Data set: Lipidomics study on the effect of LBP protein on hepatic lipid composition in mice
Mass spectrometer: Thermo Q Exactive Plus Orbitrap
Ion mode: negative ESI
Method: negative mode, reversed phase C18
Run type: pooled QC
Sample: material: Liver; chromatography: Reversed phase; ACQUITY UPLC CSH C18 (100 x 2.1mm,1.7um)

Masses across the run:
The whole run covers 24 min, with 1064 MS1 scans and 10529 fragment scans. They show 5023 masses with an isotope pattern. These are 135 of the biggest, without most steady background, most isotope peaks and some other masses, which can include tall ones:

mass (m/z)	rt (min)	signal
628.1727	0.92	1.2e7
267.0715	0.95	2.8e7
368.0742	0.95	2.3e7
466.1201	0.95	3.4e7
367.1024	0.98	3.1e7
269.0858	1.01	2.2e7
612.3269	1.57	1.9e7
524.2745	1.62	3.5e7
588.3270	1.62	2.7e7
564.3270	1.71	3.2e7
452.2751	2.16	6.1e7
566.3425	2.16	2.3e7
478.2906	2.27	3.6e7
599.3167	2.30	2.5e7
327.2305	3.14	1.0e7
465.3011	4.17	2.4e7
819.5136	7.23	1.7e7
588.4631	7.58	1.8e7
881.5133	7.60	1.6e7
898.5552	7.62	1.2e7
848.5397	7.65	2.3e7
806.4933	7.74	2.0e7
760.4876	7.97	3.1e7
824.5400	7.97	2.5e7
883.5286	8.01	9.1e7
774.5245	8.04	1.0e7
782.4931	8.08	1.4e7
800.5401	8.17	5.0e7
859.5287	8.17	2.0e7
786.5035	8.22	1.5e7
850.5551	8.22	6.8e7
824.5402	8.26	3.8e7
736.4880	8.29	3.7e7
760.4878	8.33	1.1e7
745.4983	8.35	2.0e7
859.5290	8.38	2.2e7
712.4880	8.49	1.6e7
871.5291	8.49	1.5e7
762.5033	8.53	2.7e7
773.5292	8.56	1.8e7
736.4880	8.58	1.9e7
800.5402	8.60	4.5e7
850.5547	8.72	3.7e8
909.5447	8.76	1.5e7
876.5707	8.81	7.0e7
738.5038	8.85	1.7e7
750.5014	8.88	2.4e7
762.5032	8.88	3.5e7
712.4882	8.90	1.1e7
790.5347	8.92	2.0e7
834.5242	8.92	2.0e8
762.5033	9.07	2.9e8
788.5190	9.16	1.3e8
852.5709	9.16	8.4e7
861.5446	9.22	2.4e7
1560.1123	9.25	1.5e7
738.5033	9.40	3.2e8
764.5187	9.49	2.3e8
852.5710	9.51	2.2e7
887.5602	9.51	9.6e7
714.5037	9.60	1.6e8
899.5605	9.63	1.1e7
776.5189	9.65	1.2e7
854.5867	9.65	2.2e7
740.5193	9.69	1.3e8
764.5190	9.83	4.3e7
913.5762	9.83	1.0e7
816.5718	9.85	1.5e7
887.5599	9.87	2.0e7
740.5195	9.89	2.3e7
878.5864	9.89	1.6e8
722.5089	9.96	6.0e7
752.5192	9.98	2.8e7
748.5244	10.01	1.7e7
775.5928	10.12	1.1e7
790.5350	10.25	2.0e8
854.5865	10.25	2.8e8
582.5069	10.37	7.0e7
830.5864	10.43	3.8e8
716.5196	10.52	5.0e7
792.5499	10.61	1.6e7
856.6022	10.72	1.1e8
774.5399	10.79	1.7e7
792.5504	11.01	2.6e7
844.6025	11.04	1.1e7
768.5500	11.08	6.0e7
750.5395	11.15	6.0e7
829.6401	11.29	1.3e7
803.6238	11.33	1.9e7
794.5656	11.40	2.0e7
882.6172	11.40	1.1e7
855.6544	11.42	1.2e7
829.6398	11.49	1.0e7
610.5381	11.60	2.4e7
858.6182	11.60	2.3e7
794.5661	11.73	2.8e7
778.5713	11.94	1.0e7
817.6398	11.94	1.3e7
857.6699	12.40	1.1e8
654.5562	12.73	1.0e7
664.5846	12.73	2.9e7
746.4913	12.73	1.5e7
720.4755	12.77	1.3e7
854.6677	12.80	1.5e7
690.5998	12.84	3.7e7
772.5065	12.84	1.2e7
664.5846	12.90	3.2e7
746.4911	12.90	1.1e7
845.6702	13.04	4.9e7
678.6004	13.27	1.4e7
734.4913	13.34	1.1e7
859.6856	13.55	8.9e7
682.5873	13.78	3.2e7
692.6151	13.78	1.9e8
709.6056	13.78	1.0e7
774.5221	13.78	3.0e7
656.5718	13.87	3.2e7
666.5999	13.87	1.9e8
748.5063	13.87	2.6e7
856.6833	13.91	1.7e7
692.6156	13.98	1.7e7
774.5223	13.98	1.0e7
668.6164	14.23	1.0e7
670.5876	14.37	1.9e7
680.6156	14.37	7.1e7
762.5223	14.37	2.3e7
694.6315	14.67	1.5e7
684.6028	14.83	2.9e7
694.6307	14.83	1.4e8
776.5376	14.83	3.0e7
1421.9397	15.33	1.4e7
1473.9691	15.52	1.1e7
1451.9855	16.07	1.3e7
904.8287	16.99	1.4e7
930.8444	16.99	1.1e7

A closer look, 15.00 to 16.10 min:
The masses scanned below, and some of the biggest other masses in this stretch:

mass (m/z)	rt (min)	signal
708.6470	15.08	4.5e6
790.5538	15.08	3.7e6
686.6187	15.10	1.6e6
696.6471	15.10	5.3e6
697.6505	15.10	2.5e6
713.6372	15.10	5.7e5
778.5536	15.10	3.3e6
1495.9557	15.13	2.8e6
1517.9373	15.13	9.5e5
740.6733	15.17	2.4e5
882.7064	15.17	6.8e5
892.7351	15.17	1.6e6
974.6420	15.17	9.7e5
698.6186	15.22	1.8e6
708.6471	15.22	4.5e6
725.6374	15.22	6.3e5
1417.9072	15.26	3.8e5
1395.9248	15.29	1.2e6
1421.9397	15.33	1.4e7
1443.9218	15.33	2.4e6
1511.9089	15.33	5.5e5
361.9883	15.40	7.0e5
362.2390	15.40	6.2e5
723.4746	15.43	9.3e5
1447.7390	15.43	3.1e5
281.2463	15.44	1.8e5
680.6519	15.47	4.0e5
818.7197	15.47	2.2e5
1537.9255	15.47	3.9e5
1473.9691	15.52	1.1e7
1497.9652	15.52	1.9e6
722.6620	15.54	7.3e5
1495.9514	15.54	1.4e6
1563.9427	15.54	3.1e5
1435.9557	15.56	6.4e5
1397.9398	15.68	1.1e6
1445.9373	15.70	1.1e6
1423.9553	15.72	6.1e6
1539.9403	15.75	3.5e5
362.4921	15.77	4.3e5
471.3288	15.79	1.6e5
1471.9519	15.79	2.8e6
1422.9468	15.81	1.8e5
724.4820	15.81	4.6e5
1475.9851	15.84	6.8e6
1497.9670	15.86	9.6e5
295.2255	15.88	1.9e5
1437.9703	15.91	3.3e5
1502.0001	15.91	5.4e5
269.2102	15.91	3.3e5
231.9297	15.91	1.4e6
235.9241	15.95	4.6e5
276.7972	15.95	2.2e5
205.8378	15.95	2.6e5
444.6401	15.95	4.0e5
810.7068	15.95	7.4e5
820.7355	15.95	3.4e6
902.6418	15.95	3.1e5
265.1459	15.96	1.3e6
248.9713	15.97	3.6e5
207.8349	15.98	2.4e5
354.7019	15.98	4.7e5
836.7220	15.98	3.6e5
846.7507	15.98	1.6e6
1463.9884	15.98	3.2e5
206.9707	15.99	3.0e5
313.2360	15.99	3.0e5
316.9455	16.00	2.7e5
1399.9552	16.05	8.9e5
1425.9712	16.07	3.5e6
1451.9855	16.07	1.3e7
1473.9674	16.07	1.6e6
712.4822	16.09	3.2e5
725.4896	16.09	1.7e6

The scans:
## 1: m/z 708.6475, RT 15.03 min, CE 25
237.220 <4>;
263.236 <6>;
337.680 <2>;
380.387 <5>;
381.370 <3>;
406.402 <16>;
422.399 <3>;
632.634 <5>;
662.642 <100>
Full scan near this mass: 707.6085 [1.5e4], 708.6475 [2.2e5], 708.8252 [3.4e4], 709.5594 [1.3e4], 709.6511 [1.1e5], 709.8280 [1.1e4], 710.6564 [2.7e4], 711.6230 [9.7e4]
Ion formula C44H86NO5-; adduct and structure open.
Annotated peaks:
  662.642 C43H84NO3- loss of CH2O2
  406.402 C27H52NO-
  380.387 C25H50NO-
  263.236 C18H31O-

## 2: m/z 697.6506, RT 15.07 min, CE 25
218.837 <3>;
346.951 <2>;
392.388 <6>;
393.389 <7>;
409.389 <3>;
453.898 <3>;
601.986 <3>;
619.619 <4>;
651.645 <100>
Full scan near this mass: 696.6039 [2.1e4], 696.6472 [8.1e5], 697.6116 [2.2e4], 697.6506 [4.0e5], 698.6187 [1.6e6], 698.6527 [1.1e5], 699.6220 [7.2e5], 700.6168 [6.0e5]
Likely inorganic or metal-containing ion.

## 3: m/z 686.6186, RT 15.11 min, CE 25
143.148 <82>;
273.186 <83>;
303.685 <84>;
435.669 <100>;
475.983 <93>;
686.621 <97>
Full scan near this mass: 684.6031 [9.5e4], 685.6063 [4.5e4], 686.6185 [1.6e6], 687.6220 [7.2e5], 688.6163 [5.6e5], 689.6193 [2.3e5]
Likely inorganic or metal-containing ion.

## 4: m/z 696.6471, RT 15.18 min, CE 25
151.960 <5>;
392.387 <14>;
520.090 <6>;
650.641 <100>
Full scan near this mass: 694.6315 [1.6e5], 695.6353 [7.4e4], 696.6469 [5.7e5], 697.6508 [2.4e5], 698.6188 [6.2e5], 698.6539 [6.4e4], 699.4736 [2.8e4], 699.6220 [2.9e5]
Ion formula C43H86NO5-; adduct and structure open.
Annotated peaks:
  650.641 C42H84NO3- loss of CH2O2
  392.387 C26H50NO-

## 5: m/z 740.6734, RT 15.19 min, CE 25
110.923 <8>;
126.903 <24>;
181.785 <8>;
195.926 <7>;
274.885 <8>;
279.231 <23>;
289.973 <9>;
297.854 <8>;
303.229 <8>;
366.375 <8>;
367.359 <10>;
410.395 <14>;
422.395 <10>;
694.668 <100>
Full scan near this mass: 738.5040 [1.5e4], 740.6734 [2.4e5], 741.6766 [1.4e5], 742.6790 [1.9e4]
Precursor loses CH2O2 to 694.668. Candidate ion formulas, none certain: C45H90NO6- 0.84. If C45H90NO6-: fragment formulas: 694.668 C44H88NO4-, 279.231 C18H31O2-. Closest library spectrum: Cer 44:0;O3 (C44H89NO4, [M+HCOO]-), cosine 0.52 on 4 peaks; too weak to name it.

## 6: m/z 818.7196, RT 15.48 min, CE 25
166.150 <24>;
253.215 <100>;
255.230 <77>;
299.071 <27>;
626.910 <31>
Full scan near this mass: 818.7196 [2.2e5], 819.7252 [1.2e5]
Ion formula probably C51H96NO6-.
Annotated peaks:
  255.230 C16H31O2-
  253.215 C16H29O2-

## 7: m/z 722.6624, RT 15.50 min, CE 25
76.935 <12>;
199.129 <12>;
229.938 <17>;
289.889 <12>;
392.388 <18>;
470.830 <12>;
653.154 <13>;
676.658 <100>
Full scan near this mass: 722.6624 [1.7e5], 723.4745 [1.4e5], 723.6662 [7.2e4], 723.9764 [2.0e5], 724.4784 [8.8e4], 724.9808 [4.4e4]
Ion formula C45H88NO5-; adduct and structure open.
Annotated peaks:
  676.658 C44H86NO3- loss of CH2O2
  392.388 C26H50NO-

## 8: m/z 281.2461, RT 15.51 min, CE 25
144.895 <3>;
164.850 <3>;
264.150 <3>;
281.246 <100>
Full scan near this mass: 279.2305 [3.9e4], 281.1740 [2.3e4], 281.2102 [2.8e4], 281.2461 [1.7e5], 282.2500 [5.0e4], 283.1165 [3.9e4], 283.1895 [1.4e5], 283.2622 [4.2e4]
Ion formula probably C18H33O2-. Possibly formed in the source.

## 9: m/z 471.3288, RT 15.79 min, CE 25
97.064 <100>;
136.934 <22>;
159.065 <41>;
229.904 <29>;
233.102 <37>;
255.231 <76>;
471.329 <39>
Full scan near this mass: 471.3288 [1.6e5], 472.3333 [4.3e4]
Ion formula probably C26H47O7-.
Annotated peaks:
  471.329 precursor
  255.231 C16H31O2-
  233.102 C10H17O6-
  159.065 C7H11O4-
  97.064 C6H9O-

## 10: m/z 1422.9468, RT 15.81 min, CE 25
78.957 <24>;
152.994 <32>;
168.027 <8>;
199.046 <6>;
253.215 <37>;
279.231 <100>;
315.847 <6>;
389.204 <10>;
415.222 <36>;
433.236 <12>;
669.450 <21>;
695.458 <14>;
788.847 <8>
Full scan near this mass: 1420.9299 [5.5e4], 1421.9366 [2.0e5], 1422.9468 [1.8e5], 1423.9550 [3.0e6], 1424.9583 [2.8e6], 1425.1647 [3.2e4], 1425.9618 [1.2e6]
Ion formula probably C79H139O17P2-. The selected precursor is its M+1 isotope peak.

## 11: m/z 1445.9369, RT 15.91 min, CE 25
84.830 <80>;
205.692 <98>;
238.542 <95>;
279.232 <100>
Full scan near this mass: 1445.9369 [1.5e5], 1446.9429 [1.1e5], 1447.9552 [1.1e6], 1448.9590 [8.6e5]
Ion formula probably C81H139O17P2-. This scan alone may not settle the call. Much of the strong signal is not assigned to this ion.

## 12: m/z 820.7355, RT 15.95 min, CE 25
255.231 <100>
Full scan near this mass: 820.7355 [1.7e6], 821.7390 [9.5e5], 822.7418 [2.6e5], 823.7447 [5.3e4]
Ion formula probably C51H98NO6-.
Annotated peaks:
  255.231 C16H31O2-

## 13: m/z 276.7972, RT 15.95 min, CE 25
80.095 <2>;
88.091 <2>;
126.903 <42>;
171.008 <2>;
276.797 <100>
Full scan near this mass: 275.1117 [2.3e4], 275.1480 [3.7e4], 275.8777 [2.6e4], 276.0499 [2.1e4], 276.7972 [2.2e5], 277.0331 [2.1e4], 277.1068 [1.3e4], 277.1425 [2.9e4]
Likely inorganic or metal-containing ion.

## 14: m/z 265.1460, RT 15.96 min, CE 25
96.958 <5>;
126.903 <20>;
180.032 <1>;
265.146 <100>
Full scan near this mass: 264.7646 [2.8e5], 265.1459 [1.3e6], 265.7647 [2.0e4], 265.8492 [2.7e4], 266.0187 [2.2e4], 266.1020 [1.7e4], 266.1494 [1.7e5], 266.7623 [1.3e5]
Ion formula probably C12H25O4S-. This scan alone may not settle the call.

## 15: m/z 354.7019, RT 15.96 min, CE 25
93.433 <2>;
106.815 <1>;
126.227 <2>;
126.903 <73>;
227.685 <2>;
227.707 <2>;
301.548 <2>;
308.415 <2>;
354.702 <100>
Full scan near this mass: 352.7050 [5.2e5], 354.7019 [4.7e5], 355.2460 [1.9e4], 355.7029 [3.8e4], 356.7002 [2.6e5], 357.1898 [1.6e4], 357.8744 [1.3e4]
Likely inorganic or metal-containing ion. This scan alone may not settle the call.

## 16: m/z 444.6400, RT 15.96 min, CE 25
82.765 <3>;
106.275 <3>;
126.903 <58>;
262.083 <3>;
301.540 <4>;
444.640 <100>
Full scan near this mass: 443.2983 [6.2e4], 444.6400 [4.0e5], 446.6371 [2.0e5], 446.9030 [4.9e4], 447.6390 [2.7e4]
Likely inorganic or metal-containing ion. This scan alone may not settle the call.

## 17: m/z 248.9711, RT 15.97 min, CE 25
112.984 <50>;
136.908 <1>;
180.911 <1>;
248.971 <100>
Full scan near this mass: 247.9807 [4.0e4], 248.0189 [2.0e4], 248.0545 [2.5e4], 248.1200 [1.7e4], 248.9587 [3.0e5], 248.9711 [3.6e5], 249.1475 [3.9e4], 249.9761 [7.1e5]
Likely inorganic or metal-containing ion. This scan alone may not settle the call.

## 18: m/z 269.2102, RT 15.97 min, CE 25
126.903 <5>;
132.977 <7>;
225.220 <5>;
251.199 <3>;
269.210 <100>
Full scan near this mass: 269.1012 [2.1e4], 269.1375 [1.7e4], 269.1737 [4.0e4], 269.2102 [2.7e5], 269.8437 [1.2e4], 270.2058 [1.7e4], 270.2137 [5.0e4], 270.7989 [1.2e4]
Ion formula probably C16H29O3-. This scan alone may not settle the call.

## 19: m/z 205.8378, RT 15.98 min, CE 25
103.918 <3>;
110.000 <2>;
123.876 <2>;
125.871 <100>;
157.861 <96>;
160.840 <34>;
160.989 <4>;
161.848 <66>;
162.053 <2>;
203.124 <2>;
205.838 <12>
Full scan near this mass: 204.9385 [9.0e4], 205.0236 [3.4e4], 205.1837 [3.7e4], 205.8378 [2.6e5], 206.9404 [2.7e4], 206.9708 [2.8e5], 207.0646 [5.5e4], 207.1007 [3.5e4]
Likely inorganic or metal-containing ion.

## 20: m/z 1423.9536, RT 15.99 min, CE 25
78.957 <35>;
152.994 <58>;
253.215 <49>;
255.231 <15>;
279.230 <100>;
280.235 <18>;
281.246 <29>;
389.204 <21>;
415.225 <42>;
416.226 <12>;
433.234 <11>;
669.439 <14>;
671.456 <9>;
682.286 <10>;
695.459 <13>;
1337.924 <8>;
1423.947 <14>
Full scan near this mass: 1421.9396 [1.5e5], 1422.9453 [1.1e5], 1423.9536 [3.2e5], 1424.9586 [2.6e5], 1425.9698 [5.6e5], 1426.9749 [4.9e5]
C79H141O17P2-; most likely C79H142O17P2 as [M-H]-. No structure assigned.
Annotated peaks:
  1423.947 precursor
  415.225 C28H31O3-
  281.246 C18H33O2-
  279.230 C18H31O2-
  255.231 C16H31O2-
  253.215 C16H29O2-

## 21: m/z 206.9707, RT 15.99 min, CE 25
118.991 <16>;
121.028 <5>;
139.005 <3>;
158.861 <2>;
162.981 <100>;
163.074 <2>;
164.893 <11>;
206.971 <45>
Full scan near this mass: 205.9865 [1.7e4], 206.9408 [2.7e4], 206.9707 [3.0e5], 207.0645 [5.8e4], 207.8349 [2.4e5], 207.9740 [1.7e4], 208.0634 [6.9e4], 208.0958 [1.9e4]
Likely inorganic or metal-containing ion. This scan alone may not settle the call.

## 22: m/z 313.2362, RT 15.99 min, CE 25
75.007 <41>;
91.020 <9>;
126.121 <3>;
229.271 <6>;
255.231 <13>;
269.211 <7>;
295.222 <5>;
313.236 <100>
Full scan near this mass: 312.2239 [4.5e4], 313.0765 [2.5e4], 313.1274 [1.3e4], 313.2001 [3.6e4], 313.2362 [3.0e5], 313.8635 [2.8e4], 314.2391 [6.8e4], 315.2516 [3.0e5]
C18H33O4-; most likely C18H34O4 as [M-H]-. No structure assigned.

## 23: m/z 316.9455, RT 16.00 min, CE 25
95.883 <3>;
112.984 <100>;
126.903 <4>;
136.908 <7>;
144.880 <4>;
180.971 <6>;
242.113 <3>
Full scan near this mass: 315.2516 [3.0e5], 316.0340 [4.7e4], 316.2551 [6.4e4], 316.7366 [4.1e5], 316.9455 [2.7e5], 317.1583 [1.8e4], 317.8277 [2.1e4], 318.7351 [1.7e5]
Likely inorganic or metal-containing ion. The spectrum may be mixed.

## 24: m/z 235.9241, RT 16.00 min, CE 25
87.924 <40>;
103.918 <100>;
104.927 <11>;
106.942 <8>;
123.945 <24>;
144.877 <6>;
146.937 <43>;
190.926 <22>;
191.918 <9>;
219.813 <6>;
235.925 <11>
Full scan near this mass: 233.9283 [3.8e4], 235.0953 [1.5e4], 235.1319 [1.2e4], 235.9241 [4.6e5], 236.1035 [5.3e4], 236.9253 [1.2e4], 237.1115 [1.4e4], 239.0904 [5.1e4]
Likely inorganic or metal-containing ion.

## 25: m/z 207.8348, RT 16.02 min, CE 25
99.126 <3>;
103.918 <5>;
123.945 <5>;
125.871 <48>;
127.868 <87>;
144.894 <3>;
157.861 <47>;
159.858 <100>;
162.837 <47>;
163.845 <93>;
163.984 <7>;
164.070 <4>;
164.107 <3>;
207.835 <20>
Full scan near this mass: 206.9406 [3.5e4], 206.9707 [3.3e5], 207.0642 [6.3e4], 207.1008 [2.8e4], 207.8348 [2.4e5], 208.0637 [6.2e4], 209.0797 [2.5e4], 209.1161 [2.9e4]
Likely inorganic or metal-containing ion.

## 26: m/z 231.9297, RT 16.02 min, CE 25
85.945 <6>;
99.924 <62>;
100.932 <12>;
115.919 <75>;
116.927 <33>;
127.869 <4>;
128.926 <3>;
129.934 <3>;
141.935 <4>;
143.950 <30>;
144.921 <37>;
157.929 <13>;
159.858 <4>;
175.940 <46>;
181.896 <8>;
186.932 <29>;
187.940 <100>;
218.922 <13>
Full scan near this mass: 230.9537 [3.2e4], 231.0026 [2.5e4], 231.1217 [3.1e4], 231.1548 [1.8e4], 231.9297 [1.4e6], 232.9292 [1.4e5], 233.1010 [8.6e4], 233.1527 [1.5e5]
Likely inorganic or metal-containing ion.

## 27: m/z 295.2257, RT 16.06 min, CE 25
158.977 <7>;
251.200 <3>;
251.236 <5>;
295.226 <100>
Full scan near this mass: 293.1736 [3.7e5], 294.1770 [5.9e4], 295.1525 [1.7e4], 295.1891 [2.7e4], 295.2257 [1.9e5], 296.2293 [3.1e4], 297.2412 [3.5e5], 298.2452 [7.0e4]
Ion formula probably C18H31O3-.
Possible structures for C18H32O3 [M-H]- (probability):
  12% 4-hydroxy-5-methyl-3-tridecylideneoxolan-2-one, CCCCCCCCCCCCC=C1C(=O)OC(C)C1O
  88% other
Annotated peaks:
  295.226 precursor
  251.236 C17H31O- loss of CO2
  251.200 C16H27O2- loss of C2H4O

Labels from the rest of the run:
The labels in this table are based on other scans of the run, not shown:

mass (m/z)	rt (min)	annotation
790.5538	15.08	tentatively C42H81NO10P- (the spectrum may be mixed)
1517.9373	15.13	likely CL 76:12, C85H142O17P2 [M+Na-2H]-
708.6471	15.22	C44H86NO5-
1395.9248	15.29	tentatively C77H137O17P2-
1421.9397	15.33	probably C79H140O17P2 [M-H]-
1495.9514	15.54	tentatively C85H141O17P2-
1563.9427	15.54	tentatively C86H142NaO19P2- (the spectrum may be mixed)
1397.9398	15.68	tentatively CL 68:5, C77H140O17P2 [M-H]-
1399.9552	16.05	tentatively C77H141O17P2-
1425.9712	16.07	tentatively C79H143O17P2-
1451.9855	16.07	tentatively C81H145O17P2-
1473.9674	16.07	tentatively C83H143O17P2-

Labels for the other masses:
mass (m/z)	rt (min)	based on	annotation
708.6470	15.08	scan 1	C44H86NO5-
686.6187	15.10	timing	probably [M+Cl]- of the molecule that gives 696.6471 (C42H85NO3)
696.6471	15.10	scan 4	C43H86NO5-, which with 686.6187 and 713.6372 fits [M+HCOO]- of C42H85NO3
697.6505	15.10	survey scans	probably an isotope peak of 696.6471
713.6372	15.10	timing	probably [M+NO3]- of the molecule that gives 696.6471 (C42H85NO3)
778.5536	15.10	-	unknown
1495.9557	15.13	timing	probably [M-H]- of the molecule that gives 1517.9373 (likely CL 76:12)
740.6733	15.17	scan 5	unknown
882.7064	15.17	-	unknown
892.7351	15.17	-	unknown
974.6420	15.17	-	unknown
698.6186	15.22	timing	probably [M+Cl]- of the molecule that gives 708.6471 (C43H85NO3)
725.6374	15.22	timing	probably [M+NO3]- of the molecule that gives 708.6471 (C43H85NO3)
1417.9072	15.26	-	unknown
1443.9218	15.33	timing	probably [M+Na-2H]- of the molecule that gives 1421.9397 (C79H140O17P2)
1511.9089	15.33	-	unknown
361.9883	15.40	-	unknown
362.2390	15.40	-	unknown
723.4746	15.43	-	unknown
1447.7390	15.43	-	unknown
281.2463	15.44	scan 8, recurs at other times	tentatively C18H33O2- (perhaps background, or a peak's tail)
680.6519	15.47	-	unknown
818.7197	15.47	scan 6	tentatively C51H96NO6-
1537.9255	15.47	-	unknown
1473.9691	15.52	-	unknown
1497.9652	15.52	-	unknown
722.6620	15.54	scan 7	C45H88NO5-
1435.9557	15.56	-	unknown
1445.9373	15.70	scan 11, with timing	tentatively C81H139O17P2- (the spectrum may be mixed), though it may just be [M+Na-2H]- of the molecule that gives 1423.9553 (C79H142O17P2)
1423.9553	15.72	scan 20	probably C79H142O17P2 [M-H]-
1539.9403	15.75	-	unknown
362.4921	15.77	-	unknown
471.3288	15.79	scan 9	tentatively C26H47O7-
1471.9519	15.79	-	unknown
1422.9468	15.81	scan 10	perhaps an isotope peak of C79H139O17P2-
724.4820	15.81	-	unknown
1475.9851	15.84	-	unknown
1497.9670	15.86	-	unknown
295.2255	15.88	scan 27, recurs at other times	tentatively C18H31O3- (perhaps background, or a peak's tail)
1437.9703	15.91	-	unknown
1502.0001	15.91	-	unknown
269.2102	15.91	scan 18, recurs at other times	tentatively C16H29O3- (perhaps background, or a peak's tail)
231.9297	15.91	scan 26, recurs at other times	probably an inorganic or metal-containing ion (perhaps background, or a peak's tail)
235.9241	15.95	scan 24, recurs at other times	probably an inorganic or metal-containing ion (perhaps background, or a peak's tail)
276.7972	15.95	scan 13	probably an inorganic or metal-containing ion
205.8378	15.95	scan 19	probably an inorganic or metal-containing ion
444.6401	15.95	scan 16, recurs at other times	probably an inorganic or metal-containing ion (perhaps background, or a peak's tail)
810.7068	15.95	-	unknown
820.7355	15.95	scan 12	tentatively C51H98NO6-
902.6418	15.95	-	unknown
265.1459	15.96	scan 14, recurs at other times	tentatively C12H25O4S- (perhaps background, or a peak's tail)
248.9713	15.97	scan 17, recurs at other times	probably an inorganic or metal-containing ion (perhaps background, or a peak's tail)
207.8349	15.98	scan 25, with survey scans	probably an isotope peak of 205.8378
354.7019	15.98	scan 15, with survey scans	probably an isotope peak of 352.7050
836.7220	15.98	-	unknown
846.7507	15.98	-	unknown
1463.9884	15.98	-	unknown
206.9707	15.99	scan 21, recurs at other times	probably an inorganic or metal-containing ion (perhaps background, or a peak's tail)
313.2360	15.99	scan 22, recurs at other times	probably C18H34O4 [M-H]- (perhaps background, or a peak's tail)
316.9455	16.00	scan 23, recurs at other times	probably an inorganic or metal-containing ion (perhaps background, or a peak's tail)
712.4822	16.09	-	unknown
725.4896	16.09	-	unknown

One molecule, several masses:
- At 15.10 min, 3 masses probably come from one molecule, C42H85NO3: 696.6471 [M+HCOO]-, 686.6187 [M+Cl]- and 713.6372 [M+NO3]-.
- At 15.13 min, 2 masses probably come from one molecule, likely CL 76:12 (C85H142O17P2): 1517.9373 [M+Na-2H]- and 1495.9557 [M-H]-.
- At 15.22 min, 3 masses probably come from one molecule, C43H85NO3: 708.6471 [M+HCOO]-, 698.6186 [M+Cl]- and 725.6374 [M+NO3]-.
- At 15.33 min, 2 masses probably come from one molecule, C79H140O17P2: 1421.9397 [M-H]- and 1443.9218 [M+Na-2H]-.